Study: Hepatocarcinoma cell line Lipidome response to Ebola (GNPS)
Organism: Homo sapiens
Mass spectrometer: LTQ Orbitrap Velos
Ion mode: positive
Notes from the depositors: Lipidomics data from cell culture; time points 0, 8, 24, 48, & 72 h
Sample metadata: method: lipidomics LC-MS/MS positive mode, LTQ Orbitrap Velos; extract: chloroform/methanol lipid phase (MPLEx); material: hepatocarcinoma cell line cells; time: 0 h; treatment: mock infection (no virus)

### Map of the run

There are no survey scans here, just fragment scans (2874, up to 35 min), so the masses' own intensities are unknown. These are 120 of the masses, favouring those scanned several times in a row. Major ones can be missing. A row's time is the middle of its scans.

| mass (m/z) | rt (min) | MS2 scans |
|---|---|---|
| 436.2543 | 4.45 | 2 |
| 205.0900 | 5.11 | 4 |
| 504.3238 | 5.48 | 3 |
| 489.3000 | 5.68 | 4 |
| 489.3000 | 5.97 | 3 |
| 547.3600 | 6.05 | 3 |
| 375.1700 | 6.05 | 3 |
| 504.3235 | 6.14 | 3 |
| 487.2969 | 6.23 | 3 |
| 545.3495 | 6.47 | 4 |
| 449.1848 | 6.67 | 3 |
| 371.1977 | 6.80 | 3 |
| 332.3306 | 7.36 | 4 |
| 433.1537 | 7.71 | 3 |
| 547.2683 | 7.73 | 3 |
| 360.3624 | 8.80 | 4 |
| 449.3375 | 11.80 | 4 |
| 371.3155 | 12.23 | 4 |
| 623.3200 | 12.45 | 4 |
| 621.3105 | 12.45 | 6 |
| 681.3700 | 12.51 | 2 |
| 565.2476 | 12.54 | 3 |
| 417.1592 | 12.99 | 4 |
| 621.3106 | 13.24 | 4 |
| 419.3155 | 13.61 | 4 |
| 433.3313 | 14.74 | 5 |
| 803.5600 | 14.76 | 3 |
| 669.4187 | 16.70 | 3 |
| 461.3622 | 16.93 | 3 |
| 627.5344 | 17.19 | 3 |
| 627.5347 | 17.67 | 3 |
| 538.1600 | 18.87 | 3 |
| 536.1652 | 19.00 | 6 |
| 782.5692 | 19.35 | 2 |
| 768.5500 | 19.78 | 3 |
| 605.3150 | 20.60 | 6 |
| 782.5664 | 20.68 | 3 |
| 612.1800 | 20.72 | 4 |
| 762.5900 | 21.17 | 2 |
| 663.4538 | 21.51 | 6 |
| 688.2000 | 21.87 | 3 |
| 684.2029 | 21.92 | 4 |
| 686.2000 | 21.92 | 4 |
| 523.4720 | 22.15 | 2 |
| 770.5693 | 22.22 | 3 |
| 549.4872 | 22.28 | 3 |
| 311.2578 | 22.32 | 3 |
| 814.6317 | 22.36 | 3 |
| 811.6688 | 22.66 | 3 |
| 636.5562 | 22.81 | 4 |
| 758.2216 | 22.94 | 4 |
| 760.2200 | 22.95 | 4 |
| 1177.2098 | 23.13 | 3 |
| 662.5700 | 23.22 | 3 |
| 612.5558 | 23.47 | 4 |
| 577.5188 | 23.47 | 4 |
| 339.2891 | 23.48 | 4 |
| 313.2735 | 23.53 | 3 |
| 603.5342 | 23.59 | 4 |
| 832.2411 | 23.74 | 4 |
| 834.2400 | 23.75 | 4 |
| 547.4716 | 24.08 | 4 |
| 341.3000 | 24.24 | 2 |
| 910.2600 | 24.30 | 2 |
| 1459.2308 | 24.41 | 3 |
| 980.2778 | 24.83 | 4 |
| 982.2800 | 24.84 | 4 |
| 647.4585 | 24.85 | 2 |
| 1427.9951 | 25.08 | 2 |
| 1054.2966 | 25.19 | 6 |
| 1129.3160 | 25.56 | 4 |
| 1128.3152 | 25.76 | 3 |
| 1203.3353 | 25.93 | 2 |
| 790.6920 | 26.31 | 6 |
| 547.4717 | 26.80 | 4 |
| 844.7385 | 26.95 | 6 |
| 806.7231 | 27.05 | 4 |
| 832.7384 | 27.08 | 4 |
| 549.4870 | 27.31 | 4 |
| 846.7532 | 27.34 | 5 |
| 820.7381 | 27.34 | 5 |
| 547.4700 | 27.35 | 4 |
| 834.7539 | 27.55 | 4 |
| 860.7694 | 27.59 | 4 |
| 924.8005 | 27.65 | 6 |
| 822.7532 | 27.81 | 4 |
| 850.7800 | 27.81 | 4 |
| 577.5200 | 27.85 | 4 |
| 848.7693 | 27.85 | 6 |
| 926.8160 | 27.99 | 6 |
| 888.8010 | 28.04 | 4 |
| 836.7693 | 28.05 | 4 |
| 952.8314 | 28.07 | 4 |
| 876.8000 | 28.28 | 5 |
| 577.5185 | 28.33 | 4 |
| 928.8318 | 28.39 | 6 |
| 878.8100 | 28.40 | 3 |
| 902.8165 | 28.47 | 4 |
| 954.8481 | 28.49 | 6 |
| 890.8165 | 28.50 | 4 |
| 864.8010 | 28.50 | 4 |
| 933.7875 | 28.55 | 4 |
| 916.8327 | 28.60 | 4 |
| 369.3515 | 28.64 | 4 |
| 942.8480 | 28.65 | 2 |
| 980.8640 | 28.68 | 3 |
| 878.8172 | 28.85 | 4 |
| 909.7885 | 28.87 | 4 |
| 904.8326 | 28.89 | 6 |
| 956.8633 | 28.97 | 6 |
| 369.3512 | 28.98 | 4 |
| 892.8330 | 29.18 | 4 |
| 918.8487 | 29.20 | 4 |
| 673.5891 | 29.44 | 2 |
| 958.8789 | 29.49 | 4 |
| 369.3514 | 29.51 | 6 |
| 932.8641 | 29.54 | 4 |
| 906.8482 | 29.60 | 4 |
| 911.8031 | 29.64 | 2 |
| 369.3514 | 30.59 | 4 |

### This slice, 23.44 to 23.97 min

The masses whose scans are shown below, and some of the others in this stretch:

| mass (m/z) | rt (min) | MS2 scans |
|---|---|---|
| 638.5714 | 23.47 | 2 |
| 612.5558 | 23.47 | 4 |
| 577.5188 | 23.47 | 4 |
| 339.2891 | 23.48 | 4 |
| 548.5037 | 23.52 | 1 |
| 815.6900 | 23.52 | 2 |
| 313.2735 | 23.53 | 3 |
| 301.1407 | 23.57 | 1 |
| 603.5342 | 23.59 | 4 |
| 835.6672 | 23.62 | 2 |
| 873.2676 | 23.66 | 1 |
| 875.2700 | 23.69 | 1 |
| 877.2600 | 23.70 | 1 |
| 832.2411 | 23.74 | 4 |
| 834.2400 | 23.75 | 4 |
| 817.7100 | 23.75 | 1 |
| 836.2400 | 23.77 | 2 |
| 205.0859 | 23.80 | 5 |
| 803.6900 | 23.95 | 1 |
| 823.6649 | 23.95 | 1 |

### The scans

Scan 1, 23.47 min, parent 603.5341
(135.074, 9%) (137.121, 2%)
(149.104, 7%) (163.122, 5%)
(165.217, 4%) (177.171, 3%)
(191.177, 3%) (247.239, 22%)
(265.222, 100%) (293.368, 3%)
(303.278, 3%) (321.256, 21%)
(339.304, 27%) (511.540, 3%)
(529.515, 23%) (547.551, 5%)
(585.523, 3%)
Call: Ion formula C39H71O4+; adduct and structure open. A better scan would help confirm this. Some main peaks are unassigned, so the spectrum may be mixed.

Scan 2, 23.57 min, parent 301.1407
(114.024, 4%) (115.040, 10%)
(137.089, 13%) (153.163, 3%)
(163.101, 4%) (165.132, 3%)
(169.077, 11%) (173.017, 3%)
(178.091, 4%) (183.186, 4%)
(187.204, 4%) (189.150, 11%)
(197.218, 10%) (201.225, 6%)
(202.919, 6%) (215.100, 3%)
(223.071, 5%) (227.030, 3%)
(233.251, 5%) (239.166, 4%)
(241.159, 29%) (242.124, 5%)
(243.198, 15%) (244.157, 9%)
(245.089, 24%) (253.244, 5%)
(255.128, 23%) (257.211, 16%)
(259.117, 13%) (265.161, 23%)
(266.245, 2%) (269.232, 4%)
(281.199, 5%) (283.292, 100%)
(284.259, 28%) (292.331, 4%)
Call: Tentative composition C16H22NaO4+. Some main peaks are unassigned, so the spectrum may be mixed.

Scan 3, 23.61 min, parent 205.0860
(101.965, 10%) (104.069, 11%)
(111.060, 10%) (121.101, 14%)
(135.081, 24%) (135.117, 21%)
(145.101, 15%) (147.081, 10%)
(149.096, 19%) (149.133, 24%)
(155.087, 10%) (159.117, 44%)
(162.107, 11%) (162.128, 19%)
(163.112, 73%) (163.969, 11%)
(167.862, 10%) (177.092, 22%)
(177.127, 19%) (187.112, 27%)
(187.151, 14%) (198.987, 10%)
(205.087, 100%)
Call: Tentative composition C12H13O3+. This spectrum alone may not be enough to confirm it.

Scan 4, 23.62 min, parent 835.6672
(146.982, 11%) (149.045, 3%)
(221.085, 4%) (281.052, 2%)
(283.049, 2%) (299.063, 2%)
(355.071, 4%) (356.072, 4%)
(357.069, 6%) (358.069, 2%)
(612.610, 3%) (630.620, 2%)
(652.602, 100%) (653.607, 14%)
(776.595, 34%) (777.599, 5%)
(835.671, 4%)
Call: Tentatively the lipid SM 42:2;O2 (C47H93N2O6P, [M+Na]+). Estimated probability 0.50.
Assigned peaks:
146.982 C2H5NaO4P+
776.595 C44H84NNaO6P+
835.671 C47H93N2NaO6P+ (precursor)

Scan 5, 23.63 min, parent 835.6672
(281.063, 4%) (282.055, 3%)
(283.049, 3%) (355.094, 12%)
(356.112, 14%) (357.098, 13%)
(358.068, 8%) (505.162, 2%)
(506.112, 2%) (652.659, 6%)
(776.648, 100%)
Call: Ion formula C47H93N2NaO6P+; adduct and structure open. A better scan would help confirm this.

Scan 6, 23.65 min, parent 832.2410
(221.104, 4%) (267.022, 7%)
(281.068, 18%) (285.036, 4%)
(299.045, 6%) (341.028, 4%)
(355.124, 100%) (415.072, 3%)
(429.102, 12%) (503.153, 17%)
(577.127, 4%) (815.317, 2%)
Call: Reads as siloxane background ion. A better scan would help confirm this. Estimated probability 0.93.

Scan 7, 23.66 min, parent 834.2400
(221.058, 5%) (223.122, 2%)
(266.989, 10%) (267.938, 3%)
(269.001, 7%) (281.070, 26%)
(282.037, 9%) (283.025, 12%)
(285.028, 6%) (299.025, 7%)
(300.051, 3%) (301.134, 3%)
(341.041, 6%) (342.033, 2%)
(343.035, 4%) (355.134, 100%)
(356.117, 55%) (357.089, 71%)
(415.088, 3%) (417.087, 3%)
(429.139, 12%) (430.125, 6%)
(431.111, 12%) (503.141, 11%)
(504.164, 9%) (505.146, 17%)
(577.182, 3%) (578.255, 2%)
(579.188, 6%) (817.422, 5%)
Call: Reads as siloxane background ion. A better scan would help confirm this. Estimated probability 0.93.

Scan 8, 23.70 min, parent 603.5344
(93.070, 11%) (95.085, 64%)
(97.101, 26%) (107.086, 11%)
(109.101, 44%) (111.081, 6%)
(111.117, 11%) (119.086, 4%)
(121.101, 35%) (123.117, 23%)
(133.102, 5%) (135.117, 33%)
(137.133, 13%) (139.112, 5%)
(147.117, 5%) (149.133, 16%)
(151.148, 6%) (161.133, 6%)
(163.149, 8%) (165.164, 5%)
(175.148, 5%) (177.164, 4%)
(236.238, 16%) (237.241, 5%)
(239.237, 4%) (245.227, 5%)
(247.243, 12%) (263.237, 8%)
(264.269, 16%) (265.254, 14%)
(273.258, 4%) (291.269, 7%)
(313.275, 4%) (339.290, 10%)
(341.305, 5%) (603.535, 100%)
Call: Ion C39H71O4+, likely [M+H-H2O]+ of C39H72O5; structure open. Estimated probability 0.87.
Assigned peaks:
93.070 C7H9+
95.085 C7H11+
97.101 C7H13+
107.086 C8H11+
109.101 C8H13+
111.081 C7H11O+
111.117 C8H15+
119.086 C9H11+
121.101 C9H13+
123.117 C9H15+
133.102 C10H13+
135.117 C10H15+
137.133 C10H17+
139.112 C9H15O+
147.117 C11H15+
149.133 C11H17+
151.148 C11H19+
161.133 C12H17+
163.149 C12H19+
165.164 C12H21+
175.148 C13H19+
177.164 C13H21+
239.237 C16H31O+
245.227 C18H29+
247.243 C18H31+
263.237 C18H31O+
273.258 C20H33+
291.269 C20H35O+
313.275 C19H37O3+
339.290 C21H39O3+
341.305 C21H41O3+
603.535 C39H71O4+ (precursor)

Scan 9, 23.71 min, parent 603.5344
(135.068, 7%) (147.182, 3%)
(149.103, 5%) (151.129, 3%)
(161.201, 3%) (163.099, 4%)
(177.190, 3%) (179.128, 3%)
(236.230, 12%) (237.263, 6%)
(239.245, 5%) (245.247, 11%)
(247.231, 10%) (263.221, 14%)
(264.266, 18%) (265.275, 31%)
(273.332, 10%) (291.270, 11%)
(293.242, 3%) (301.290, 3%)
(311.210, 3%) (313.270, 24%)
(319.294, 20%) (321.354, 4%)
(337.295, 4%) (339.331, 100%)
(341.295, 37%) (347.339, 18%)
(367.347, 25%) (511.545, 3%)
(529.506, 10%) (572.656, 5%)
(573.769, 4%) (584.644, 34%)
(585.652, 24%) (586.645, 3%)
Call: Tentative composition C39H71O4+. Some main peaks are unassigned, so the spectrum may be mixed.

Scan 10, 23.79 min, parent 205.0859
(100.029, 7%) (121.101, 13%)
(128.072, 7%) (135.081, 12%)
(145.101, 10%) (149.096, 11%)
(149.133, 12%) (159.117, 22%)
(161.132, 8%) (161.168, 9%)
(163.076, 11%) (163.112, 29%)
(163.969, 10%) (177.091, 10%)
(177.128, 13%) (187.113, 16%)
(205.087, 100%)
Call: Tentative composition C12H13O3+. A better scan would help confirm this.

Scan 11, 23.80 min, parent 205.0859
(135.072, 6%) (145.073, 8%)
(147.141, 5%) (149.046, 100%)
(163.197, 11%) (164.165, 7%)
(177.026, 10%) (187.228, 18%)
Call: Tentative composition C12H13O3+. A better scan would help confirm this. Some main peaks are unassigned, so the spectrum may be mixed.

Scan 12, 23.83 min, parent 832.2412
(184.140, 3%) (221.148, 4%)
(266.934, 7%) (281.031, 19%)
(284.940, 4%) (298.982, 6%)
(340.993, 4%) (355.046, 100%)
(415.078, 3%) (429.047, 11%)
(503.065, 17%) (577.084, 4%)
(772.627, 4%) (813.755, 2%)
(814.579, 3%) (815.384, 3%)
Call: Reads as siloxane background ion. A better scan would help confirm this. Estimated probability 0.93.

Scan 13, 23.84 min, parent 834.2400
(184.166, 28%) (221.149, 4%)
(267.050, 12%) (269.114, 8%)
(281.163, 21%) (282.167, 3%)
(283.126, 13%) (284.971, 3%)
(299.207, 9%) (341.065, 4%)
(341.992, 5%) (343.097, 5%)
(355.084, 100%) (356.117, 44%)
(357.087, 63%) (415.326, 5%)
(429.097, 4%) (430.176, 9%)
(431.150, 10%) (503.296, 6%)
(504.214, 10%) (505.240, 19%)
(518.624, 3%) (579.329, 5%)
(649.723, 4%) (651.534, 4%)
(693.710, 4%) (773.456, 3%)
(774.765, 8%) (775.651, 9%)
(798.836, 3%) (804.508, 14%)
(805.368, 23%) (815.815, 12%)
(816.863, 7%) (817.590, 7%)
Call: Reads as siloxane background ion. A better scan would help confirm this. Estimated probability 0.93.

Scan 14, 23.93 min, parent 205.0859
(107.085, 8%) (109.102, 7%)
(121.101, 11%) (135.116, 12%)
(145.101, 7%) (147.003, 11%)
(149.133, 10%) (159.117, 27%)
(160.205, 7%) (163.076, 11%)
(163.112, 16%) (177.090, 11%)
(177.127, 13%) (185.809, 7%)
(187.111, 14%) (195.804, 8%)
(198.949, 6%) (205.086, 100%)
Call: Tentative composition C12H13O3+. A better scan would help confirm this.

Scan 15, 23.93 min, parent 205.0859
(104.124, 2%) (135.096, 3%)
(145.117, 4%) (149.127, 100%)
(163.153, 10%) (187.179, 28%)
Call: Tentative composition C12H13O3+. A better scan would help confirm this. Some main peaks are unassigned, so the spectrum may be mixed.

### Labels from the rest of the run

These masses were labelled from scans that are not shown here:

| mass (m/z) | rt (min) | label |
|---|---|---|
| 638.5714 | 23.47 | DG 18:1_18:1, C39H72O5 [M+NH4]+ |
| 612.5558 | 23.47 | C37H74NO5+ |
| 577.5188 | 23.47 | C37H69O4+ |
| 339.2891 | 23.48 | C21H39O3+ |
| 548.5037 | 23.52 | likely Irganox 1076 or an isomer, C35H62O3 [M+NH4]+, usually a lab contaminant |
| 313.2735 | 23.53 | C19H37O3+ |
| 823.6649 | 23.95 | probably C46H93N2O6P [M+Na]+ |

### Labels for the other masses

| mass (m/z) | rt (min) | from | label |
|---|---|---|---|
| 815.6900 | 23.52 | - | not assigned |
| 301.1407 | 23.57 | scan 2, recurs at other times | tentatively C16H22NaO4+ (the spectrum may be mixed) (perhaps background, or a peak's tail) |
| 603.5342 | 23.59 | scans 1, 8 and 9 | probably C39H72O5 [M+H-H2O]+ |
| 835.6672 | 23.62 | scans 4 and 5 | tentatively SM 42:2;O2, C47H93N2O6P [M+Na]+ |
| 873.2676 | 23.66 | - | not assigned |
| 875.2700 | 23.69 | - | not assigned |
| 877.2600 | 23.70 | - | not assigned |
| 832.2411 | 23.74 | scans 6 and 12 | probably a siloxane background ion |
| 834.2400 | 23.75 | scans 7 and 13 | probably a siloxane background ion |
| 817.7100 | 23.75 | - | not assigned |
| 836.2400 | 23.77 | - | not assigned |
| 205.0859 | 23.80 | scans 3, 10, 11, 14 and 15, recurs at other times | tentatively C12H13O3+ (perhaps background, or a peak's tail) |
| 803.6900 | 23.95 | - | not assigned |